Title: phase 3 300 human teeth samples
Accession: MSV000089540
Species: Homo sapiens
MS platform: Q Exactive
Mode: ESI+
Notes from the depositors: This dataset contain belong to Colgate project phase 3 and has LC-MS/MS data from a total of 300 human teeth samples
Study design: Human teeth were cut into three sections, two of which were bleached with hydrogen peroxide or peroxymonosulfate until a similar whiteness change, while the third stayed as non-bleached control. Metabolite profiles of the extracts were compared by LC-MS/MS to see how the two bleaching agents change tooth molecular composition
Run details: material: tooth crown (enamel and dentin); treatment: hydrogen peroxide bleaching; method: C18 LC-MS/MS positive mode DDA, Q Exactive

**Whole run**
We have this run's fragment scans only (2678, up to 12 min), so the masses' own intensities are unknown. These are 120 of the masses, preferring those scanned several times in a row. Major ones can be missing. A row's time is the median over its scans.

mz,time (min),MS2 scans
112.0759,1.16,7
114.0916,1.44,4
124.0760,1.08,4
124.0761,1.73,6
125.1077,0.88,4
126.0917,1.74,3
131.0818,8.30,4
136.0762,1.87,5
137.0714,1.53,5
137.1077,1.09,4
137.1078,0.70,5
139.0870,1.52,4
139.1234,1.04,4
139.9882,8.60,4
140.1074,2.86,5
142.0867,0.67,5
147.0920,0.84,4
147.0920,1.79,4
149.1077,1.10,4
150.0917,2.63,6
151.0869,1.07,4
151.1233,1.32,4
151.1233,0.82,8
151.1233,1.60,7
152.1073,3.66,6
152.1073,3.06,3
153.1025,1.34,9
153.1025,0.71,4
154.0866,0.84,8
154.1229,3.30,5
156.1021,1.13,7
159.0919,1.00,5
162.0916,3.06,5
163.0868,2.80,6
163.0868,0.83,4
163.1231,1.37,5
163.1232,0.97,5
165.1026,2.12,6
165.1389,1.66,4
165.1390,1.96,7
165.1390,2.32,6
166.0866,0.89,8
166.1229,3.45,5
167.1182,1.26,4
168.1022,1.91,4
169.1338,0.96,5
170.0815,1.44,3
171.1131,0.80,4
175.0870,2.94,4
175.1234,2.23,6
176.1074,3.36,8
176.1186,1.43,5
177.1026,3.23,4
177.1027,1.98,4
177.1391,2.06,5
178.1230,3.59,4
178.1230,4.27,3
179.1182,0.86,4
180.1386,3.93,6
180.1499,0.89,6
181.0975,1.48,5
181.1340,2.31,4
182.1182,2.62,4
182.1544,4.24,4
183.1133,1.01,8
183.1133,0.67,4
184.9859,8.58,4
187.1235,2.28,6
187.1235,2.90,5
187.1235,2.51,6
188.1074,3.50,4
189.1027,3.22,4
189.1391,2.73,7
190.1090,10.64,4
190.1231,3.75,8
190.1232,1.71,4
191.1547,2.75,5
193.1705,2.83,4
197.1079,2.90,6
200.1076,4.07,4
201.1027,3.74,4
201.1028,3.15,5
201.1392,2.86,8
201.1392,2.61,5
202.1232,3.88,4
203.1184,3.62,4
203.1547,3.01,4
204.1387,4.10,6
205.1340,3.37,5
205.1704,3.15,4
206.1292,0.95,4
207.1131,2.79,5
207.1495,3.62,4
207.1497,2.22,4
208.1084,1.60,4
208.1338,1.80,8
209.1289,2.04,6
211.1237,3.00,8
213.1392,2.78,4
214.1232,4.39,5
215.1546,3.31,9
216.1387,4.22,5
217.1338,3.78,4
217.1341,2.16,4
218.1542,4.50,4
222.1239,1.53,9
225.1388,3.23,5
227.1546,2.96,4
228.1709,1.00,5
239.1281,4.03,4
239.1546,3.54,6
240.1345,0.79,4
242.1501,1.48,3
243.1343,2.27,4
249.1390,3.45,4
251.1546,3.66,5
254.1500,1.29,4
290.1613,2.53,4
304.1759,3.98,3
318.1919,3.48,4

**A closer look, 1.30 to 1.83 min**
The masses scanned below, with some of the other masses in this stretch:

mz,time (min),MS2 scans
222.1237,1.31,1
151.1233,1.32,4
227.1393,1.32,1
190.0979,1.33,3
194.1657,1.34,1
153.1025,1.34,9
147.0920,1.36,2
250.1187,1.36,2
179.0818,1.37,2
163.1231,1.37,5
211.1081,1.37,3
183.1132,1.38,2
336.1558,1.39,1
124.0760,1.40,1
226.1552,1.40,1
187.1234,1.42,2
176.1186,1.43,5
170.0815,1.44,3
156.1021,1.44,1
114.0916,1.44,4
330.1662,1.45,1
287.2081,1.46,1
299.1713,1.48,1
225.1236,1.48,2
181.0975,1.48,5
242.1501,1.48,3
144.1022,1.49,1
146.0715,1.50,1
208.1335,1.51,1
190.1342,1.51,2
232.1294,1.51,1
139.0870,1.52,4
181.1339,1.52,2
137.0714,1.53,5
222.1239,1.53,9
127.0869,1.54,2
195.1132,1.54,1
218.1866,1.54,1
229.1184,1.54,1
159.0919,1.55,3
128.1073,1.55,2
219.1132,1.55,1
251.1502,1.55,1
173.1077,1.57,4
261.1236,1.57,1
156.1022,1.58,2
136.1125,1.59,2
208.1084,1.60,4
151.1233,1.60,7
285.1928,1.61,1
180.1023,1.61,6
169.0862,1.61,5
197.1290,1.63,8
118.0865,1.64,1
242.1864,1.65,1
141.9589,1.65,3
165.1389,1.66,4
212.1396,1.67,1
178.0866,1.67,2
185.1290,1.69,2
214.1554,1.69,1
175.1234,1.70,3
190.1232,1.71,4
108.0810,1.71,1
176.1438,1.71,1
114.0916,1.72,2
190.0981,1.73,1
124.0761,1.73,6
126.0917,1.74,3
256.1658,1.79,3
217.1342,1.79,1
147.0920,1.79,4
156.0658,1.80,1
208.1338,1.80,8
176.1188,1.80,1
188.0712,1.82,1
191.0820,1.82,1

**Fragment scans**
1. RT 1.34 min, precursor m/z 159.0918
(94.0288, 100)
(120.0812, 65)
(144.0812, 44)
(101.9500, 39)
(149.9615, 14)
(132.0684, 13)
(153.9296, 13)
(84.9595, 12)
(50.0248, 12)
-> Ion formula C10H11N2+; adduct and structure open. A better scan would help confirm this. Some main peaks are unassigned, so the spectrum may be mixed.

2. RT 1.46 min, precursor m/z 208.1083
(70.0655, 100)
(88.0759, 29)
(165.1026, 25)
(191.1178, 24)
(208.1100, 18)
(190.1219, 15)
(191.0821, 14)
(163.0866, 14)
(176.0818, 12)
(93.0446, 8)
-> Best ion formula, uncertain: C10H14N3O2+.
Peak formulas, by exact mass: 208.1100 precursor | 191.0821 C10H11N2O2+ (loss of NH3) | 176.0818 C9H10N3O+ (loss of CH4O) | 165.1026 C9H13N2O+ (loss of HNCO) | 163.0866 C9H11N2O+ (loss of CH3NO) | 93.0446 C5H5N2+ | 88.0759 C4H10NO+ | 70.0655 C4H8N+

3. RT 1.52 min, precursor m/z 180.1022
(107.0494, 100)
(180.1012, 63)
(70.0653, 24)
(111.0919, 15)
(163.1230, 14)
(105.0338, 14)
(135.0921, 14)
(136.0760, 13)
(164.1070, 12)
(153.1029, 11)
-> Ion formula C10H14NO2+; adduct and structure open.
Peak formulas, by exact mass: 180.1012 precursor | 136.0760 C8H10NO+ (loss of C2H4O) | 107.0494 C7H7O+ (loss of C3H7NO) | 105.0338 C7H5O+ (loss of C3H9NO) | 70.0653 C4H8N+

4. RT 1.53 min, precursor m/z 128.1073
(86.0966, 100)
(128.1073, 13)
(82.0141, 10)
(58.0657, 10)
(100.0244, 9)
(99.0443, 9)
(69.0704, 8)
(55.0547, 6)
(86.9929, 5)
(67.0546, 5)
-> C7H14NO+; most likely C7H13NO as [M+H]+. No structure assigned.
Peak formulas, by exact mass: 128.1073 precursor | 86.0966 C5H12N+ (loss of C2H2O) | 69.0704 C5H9+ (loss of C2H5NO) | 67.0546 C5H7+ (loss of C2H7NO) | 58.0657 C3H8N+ (loss of C4H6O) | 55.0547 C4H7+ (loss of C3H7NO)

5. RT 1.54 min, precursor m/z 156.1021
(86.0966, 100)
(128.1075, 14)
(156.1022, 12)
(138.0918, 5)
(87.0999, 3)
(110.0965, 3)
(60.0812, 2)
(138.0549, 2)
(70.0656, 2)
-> Ion formula C8H14NO2+; adduct and structure open.
Peak formulas, by exact mass: 156.1022 precursor | 138.0918 C8H12NO+ (loss of H2O) | 128.1075 C7H14NO+ (loss of CO) | 86.0966 C5H12N+ (loss of C3H2O2)

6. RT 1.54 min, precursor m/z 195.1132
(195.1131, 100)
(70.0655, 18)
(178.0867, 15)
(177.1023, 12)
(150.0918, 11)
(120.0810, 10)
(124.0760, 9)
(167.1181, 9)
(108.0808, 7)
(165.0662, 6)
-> Ion formula C10H15N2O2+; adduct and structure open.
Peak formulas, by exact mass: 195.1131 precursor | 178.0867 C10H12NO2+ (loss of NH3) | 177.1023 C10H13N2O+ (loss of H2O) | 167.1181 C9H15N2O+ (loss of CO) | 165.0662 C8H9N2O2+ (loss of C2H6) | 150.0918 C9H12NO+ (loss of CH3NO) | 124.0760 C7H10NO+ (loss of C3H5NO) | 120.0810 C8H10N+ (loss of C2H5NO2) | 108.0808 C7H10N+ (loss of C3H5NO2) | 70.0655 C4H8N+

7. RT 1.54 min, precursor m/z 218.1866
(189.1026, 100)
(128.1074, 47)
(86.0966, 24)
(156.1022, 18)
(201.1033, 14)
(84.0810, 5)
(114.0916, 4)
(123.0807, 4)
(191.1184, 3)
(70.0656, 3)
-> Best ion formula, uncertain: C10H24N3O2+. Some main peaks are unassigned, so the spectrum may be mixed.

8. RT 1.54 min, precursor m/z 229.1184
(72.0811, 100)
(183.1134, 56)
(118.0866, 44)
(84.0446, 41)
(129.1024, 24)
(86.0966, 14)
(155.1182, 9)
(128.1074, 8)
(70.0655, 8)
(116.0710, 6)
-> Ion formula C10H17N2O4+; adduct and structure open. Likely class: Carboxylic acids and derivatives.
Peak formulas, by exact mass: 183.1134 C9H15N2O2+ (loss of CH2O2) | 155.1182 C8H15N2O+ (loss of C2H2O3) | 129.1024 C6H13N2O+ | 128.1074 C7H14NO+ | 118.0866 C5H12NO2+ | 116.0710 C5H10NO2+ | 86.0966 C5H12N+ | 84.0446 C4H6NO+ | 72.0811 C4H10N+ | 70.0655 C4H8N+
Candidates for C10H16N2O4 [M+H]+, with the chance of each: Pyroglutamylvaline, CC(C)C(NC(=O)C1CCC(=O)N1)C(=O)O, p=29% | 3-(3,6-dioxo-5-propan-2-ylpiperazin-2-yl)propanoic acid, CC(C)C1NC(=O)C(CCC(=O)O)NC1=O, p=7% | something else, p=64%

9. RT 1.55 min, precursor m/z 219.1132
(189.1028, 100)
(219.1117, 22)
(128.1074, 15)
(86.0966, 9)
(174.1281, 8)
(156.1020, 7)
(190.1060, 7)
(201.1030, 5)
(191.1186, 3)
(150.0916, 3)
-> C12H15N2O2+; most likely C12H14N2O2 as [M+H]+. No structure assigned.
Peak formulas, by exact mass: 219.1117 precursor | 201.1030 C12H13N2O+ (loss of H2O) | 189.1028 C11H13N2O+ (loss of CH2O)

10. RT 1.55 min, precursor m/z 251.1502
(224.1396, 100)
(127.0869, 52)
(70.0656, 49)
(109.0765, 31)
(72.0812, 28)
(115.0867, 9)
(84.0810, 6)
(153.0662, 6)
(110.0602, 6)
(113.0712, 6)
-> C12H19N4O2+; most likely C12H18N4O2 as [M+H]+. No structure assigned.
Peak formulas, by exact mass: 224.1396 C11H18N3O2+ (loss of HCN) | 153.0662 C7H9N2O2+ (loss of C5H10N2) | 127.0869 C6H11N2O+ | 115.0867 C5H11N2O+ | 113.0712 C5H9N2O+ | 110.0602 C6H8NO+ | 109.0765 C6H9N2+ | 84.0810 C5H10N+ | 72.0812 C4H10N+ | 70.0656 C4H8N+

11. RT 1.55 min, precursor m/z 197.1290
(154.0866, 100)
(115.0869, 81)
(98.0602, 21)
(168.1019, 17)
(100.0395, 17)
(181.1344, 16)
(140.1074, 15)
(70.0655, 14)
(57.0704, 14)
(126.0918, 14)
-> Best ion formula, uncertain: C10H17N2O2+.
Peak formulas, by exact mass: 168.1019 C9H14NO2+ (loss of CH3N) | 154.0866 C8H12NO2+ (loss of C2H5N) | 140.1074 C8H14NO+ (loss of C2H3NO) | 126.0918 C7H12NO+ (loss of C3H5NO) | 115.0869 C5H11N2O+ (loss of C5H6O) | 100.0395 C4H6NO2+ (loss of C6H11N) | 98.0602 C5H8NO+ (loss of C5H9NO) | 70.0655 C4H8N+ | 57.0704 C4H9+

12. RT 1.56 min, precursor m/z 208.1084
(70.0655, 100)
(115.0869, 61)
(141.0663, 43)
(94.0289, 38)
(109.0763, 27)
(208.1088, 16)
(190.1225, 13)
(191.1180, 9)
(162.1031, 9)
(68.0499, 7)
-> C10H14N3O2+; most likely C10H13N3O2 as [M+H]+. No structure assigned.
Peak formulas, by exact mass: 208.1088 precursor | 162.1031 C9H12N3+ (loss of CH2O2) | 141.0663 C6H9N2O2+ (loss of C4H5N) | 115.0869 C5H11N2O+ (loss of C5H3NO) | 109.0763 C6H9N2+ (loss of C4H5NO2) | 94.0289 C5H4NO+ | 70.0655 C4H8N+ | 68.0499 C4H6N+
Candidates for C10H13N3O2 [M+H]+, with the chance of each: N-(2-oxopiperidin-3-yl)-1H-pyrrole-2-carboxamide, O=C(NC1CCCNC1=O)c1ccc[nH]1, p=35% | 1-(1H-pyrrole-2-carbonyl)pyrrolidine-2-carboxamide, NC(=O)C1CCCN1C(=O)c1ccc[nH]1, p=7% | something else, p=58%

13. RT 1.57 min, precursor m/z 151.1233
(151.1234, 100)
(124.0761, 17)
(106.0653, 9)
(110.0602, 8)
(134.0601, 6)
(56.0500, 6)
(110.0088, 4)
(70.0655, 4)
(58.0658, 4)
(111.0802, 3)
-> Best ion formula, uncertain: C9H15N2+.

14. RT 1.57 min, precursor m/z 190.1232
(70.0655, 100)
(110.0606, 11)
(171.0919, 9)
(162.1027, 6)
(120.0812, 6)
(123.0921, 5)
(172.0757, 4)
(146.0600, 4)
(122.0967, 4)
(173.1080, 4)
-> Ion formula C12H16NO+; adduct and structure open.
Peak formulas, by exact mass: 120.0812 C8H10N+ (loss of C4H6O) | 110.0606 C6H8NO+ (loss of C6H8) | 70.0655 C4H8N+

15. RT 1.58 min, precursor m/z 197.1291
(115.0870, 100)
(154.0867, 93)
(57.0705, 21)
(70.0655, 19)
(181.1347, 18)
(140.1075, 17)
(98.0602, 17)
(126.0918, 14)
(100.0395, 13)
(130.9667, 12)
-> Best ion formula, uncertain: C10H17N2O2+.
Peak formulas, by exact mass: 154.0867 C8H12NO2+ (loss of C2H5N) | 140.1075 C8H14NO+ (loss of C2H3NO) | 126.0918 C7H12NO+ (loss of C3H5NO) | 115.0870 C5H11N2O+ (loss of C5H6O) | 100.0395 C4H6NO2+ (loss of C6H11N) | 98.0602 C5H8NO+ (loss of C5H9NO) | 70.0655 C4H8N+ | 57.0705 C4H9+

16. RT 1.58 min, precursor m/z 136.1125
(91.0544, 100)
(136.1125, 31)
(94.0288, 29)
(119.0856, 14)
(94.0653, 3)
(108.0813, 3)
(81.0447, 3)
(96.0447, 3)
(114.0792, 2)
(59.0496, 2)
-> Ion formula C9H14N+; adduct and structure open.
Peak formulas, by exact mass: 136.1125 precursor | 119.0856 C9H11+ (loss of NH3) | 91.0544 C7H7+ (loss of C2H7N)

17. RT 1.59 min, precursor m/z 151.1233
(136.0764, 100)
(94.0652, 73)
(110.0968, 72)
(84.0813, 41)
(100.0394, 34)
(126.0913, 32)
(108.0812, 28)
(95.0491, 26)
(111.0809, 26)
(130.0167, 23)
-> Best ion formula, uncertain: C9H15N2+.
Peak formulas, by exact mass: 110.0968 C7H12N+ (loss of C2H3N) | 108.0812 C7H10N+ (loss of C2H5N) | 94.0652 C6H8N+ (loss of C3H7N) | 84.0813 C5H10N+ (loss of C4H5N)

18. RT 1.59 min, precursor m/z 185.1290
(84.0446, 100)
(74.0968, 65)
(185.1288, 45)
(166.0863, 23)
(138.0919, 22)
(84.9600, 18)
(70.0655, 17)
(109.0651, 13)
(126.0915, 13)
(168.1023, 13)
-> Ion formula C9H17N2O2+; adduct and structure open.
Peak formulas, by exact mass: 185.1288 precursor | 168.1023 C9H14NO2+ (loss of NH3) | 138.0919 C8H12NO+ (loss of CH5NO) | 126.0915 C7H12NO+ (loss of C2H5NO) | 109.0651 C7H9O+ (loss of C2H8N2O) | 84.0446 C4H6NO+ | 74.0968 C4H12N+ | 70.0655 C4H8N+

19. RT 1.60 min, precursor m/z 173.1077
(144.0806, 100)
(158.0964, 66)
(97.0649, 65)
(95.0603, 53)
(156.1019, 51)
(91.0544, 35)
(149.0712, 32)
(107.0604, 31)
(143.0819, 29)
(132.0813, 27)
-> Ion formula C11H13N2+; adduct and structure open.

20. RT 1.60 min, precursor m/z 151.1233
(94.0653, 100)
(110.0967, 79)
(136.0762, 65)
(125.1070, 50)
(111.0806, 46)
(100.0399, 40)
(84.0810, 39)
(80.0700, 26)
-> Best ion formula, uncertain: C9H15N2+.
Peak formulas, by exact mass: 125.1070 C7H13N2+ (loss of C2H2) | 110.0967 C7H12N+ (loss of C2H3N) | 94.0653 C6H8N+ (loss of C3H7N) | 84.0810 C5H10N+ (loss of C4H5N)

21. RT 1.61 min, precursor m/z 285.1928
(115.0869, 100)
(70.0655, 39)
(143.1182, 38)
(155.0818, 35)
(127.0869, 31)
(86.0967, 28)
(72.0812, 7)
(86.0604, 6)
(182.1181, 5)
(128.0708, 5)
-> Best ion formula, uncertain: C13H25N4O3+.
Peak formulas, by exact mass: 182.1181 C10H16NO2+ | 155.0818 C7H11N2O2+ | 143.1182 C7H15N2O+ | 128.0708 C6H10NO2+ | 127.0869 C6H11N2O+ | 115.0869 C5H11N2O+ | 86.0967 C5H12N+ | 86.0604 C4H8NO+ | 72.0812 C4H10N+ | 70.0655 C4H8N+

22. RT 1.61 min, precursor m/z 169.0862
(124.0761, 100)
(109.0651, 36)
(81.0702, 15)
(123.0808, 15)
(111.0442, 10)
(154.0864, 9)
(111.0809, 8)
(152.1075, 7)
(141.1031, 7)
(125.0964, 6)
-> C9H13O3+; most likely C9H12O3 as [M+H]+. No structure assigned. Some main peaks are unassigned, so the spectrum may be mixed.

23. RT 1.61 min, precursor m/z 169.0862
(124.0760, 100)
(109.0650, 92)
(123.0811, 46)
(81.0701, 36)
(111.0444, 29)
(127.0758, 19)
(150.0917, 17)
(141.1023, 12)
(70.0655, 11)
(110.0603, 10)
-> Neutral losses: C2H2O to 127.0758, CH2O2 to 123.0811, C2H4O2 to 109.0650. By mass alone: 127.0758 C7H11O2+, 124.0760 C7H10NO+, 123.0811 C8H11O+, 111.0444 C6H7O2+, 110.0603 C6H8NO+, 109.0650 C7H9O+, 81.0701 C6H9+.

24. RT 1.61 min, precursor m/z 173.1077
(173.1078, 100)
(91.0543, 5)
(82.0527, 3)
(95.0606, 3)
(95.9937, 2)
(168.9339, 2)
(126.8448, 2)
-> Ion formula C11H13N2+; adduct and structure open.
Peak formulas, by exact mass: 173.1078 precursor | 95.0606 C5H7N2+ (loss of C6H6) | 91.0543 C7H7+ (loss of C4H6N2)

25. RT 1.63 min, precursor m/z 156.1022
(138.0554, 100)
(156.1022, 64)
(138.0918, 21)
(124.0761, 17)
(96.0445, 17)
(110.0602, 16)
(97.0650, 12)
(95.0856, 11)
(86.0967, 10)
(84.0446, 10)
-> C8H14NO2+; most likely C8H13NO2 as [M+H]+. No structure assigned.
Peak formulas, by exact mass: 156.1022 precursor | 138.0918 C8H12NO+ (loss of H2O) | 124.0761 C7H10NO+ (loss of CH4O) | 110.0602 C6H8NO+ (loss of C2H6O) | 97.0650 C6H9O+ (loss of C2H5NO) | 96.0445 C5H6NO+ (loss of C3H8O) | 95.0856 C7H11+ (loss of CH3NO2) | 86.0967 C5H12N+ (loss of C3H2O2) | 84.0446 C4H6NO+ (loss of C4H8O)

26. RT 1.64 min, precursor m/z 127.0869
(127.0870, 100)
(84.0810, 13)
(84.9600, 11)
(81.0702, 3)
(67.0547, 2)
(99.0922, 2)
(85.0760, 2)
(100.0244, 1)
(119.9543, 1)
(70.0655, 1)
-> Best ion formula, uncertain: C6H11N2O+.
Peak formulas, by exact mass: 127.0870 precursor | 99.0922 C5H11N2+ (loss of CO) | 85.0760 C4H9N2+ (loss of C2H2O) | 84.0810 C5H10N+ (loss of HNCO) | 70.0655 C4H8N+ (loss of C2H3NO) | 67.0547 C5H7+ (loss of CH4N2O)

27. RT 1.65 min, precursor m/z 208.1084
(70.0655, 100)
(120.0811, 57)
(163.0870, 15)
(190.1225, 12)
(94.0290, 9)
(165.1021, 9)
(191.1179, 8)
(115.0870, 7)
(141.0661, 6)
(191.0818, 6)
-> Ion formula C10H14N3O2+; adduct and structure open.
Peak formulas, by exact mass: 191.0818 C10H11N2O2+ (loss of NH3) | 165.1021 C9H13N2O+ (loss of HNCO) | 163.0870 C9H11N2O+ (loss of CH3NO) | 141.0661 C6H9N2O2+ (loss of C4H5N) | 120.0811 C8H10N+ (loss of C2H4N2O2) | 115.0870 C5H11N2O+ (loss of C5H3NO) | 94.0290 C5H4NO+ | 70.0655 C4H8N+

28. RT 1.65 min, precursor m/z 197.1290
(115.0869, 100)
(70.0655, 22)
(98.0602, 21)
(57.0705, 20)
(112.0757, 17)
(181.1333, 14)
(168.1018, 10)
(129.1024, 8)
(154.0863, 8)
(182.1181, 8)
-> Best ion formula, uncertain: C10H17N2O2+.
Peak formulas, by exact mass: 168.1018 C9H14NO2+ (loss of CH3N) | 154.0863 C8H12NO2+ (loss of C2H5N) | 129.1024 C6H13N2O+ (loss of C4H4O) | 115.0869 C5H11N2O+ (loss of C5H6O) | 112.0757 C6H10NO+ (loss of C4H7NO) | 98.0602 C5H8NO+ (loss of C5H9NO) | 70.0655 C4H8N+ | 57.0705 C4H9+

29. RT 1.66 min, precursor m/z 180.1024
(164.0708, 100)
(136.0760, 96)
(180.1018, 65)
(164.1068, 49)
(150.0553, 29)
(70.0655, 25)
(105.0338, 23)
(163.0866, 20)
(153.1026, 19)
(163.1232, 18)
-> C10H14NO2+; most likely C10H13NO2 as [M+H]+. No structure assigned.
Peak formulas, by exact mass: 180.1018 precursor | 164.0708 C9H10NO2+ (loss of CH4) | 150.0553 C8H8NO2+ (loss of C2H6) | 136.0760 C8H10NO+ (loss of C2H4O) | 105.0338 C7H5O+ (loss of C3H9NO) | 70.0655 C4H8N+

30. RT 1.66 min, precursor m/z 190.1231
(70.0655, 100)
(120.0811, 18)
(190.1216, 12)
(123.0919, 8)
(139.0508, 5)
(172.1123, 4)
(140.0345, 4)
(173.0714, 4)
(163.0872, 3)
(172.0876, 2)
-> Ion formula C12H16NO+; adduct and structure open.
Peak formulas, by exact mass: 190.1216 precursor | 172.1123 C12H14N+ (loss of H2O) | 120.0811 C8H10N+ (loss of C4H6O) | 70.0655 C4H8N+

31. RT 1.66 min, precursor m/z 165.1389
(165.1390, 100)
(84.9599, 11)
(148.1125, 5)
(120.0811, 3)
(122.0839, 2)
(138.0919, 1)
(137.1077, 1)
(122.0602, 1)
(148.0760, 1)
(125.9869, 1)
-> Best ion formula, uncertain: C10H17N2+.

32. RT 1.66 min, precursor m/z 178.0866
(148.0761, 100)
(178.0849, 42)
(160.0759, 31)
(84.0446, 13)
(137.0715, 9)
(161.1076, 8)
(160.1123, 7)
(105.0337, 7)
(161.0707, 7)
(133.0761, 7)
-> Ion formula C10H12NO2+; adduct and structure open.
Peak formulas, by exact mass: 178.0849 precursor | 160.0759 C10H10NO+ (loss of H2O) | 148.0761 C9H10NO+ (loss of CH2O) | 105.0337 C7H5O+ (loss of C3H7NO) | 84.0446 C4H6NO+ (loss of C6H6O)

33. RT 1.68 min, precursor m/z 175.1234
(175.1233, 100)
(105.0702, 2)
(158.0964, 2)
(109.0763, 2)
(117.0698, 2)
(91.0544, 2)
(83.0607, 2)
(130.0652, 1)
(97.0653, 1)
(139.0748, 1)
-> Ion formula C11H15N2+; adduct and structure open.
Peak formulas, by exact mass: 175.1233 precursor | 158.0964 C11H12N+ (loss of NH3) | 130.0652 C9H8N+ (loss of C2H7N) | 117.0698 C9H9+ (loss of C2H6N2) | 109.0763 C6H9N2+ (loss of C5H6) | 105.0702 C8H9+ (loss of C3H6N2) | 91.0544 C7H7+ (loss of C4H8N2) | 83.0607 C4H7N2+ (loss of C7H8)

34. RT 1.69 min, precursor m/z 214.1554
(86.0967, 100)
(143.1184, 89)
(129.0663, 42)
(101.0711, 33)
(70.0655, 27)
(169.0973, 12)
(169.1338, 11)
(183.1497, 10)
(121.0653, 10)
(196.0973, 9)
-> C10H20N3O2+; most likely C10H19N3O2 as [M+H]+. No structure assigned.
Peak formulas, by exact mass: 169.1338 C9H17N2O+ (loss of CH3NO) | 169.0973 C8H13N2O2+ (loss of C2H7N) | 143.1184 C7H15N2O+ (loss of C3H5NO) | 129.0663 C5H9N2O2+ (loss of C5H11N) | 121.0653 C8H9O+ | 101.0711 C4H9N2O+ | 86.0967 C5H12N+ | 70.0655 C4H8N+

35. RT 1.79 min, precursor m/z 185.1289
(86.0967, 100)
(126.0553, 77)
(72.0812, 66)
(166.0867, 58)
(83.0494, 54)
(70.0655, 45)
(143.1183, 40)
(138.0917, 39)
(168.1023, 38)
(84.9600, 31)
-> Ion formula C9H17N2O2+; adduct and structure open.
Peak formulas, by exact mass: 168.1023 C9H14NO2+ (loss of NH3) | 143.1183 C7H15N2O+ (loss of C2H2O) | 138.0917 C8H12NO+ (loss of CH5NO) | 126.0553 C6H8NO2+ (loss of C3H9N) | 86.0967 C5H12N+ (loss of C4H5NO2) | 83.0494 C5H7O+ | 72.0812 C4H10N+ | 70.0655 C4H8N+

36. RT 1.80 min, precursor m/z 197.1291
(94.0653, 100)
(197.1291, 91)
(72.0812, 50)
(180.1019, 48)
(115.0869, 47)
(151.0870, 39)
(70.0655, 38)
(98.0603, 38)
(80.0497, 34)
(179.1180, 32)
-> Ion formula C10H17N2O2+; adduct and structure open.
Peak formulas, by exact mass: 197.1291 precursor | 180.1019 C10H14NO2+ (loss of NH3) | 179.1180 C10H15N2O+ (loss of H2O) | 151.0870 C8H11N2O+ (loss of C2H6O) | 115.0869 C5H11N2O+ (loss of C5H6O) | 98.0603 C5H8NO+ (loss of C5H9NO) | 94.0653 C6H8N+ | 80.0497 C5H6N+ | 72.0812 C4H10N+ | 70.0655 C4H8N+

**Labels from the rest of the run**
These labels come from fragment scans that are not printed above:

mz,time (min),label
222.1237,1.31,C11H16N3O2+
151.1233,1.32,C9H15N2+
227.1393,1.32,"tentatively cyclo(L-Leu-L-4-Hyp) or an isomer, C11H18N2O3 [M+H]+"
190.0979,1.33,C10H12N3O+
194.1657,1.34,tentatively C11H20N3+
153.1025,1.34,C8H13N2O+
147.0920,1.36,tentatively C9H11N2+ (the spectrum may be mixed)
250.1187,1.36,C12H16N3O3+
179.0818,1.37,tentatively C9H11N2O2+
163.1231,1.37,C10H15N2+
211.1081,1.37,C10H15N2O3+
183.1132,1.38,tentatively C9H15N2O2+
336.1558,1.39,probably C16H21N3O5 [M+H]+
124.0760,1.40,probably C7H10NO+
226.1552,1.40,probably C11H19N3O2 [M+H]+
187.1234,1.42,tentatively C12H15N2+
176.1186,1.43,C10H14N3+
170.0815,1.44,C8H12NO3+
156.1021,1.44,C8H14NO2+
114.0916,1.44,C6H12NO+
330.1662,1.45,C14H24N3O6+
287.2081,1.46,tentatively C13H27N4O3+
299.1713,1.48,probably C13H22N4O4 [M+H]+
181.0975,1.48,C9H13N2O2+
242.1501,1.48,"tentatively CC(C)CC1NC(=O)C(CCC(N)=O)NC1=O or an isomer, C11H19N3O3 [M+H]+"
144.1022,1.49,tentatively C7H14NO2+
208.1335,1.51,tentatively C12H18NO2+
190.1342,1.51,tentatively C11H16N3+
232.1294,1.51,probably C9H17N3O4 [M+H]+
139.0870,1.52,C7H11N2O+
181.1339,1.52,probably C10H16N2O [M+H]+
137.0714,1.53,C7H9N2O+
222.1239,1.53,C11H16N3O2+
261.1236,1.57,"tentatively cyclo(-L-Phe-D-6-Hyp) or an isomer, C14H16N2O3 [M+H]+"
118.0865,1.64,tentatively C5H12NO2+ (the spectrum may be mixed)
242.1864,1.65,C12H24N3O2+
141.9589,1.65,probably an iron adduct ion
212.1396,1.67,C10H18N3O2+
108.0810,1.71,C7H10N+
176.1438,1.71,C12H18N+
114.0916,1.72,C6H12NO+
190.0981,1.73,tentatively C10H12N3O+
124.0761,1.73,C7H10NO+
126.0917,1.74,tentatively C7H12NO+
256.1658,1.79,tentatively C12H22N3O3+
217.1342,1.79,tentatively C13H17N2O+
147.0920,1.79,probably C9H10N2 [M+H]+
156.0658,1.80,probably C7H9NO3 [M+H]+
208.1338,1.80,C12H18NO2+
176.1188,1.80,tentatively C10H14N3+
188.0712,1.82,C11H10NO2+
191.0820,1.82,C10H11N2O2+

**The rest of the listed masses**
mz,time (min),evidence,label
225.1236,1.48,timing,probably [M+H-NH3]+ of the molecule that gives 242.1501 (tentatively CC(C)CC1NC(=O)C(CCC(N)=O)NC1=O or an isomer)
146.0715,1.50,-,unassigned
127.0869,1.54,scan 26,tentatively C6H11N2O+
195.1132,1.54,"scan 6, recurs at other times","C10H15N2O2+ (perhaps background, or a peak's tail)"
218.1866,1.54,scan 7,tentatively C10H24N3O2+ (the spectrum may be mixed)
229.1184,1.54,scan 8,C10H17N2O4+
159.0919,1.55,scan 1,probably C10H11N2+ (the spectrum may be mixed)
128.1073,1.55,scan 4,probably C7H13NO [M+H]+
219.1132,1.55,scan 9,probably C12H14N2O2 [M+H]+
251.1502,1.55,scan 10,probably C12H18N4O2 [M+H]+
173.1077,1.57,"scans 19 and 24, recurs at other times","probably C11H13N2+ (perhaps background, or a peak's tail)"
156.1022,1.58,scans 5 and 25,probably C8H13NO2 [M+H]+
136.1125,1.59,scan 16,C9H14N+
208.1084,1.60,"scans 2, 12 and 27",probably C10H13N3O2 [M+H]+
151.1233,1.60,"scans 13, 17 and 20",tentatively C9H15N2+
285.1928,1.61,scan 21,tentatively C13H25N4O3+
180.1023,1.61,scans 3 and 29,probably C10H13NO2 [M+H]+
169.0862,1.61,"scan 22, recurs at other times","probably C9H12O3 [M+H]+ (the spectrum may be mixed) (perhaps background, or a peak's tail)"
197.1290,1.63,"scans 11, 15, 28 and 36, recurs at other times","tentatively C10H17N2O2+ (perhaps background, or a peak's tail)"
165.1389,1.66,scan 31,tentatively C10H17N2+
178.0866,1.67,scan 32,C10H12NO2+
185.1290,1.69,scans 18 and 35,C9H17N2O2+
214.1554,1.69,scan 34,probably C10H19N3O2 [M+H]+
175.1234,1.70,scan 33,C11H15N2+
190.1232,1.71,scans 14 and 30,C12H16NO+

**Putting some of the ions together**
- At 1.48 min, 2 masses probably come from one molecule, tentatively CC(C)CC1NC(=O)C(CCC(N)=O)NC1=O or an isomer (C11H19N3O3): 242.1501 [M+H]+ and 225.1236 [M+H-NH3]+.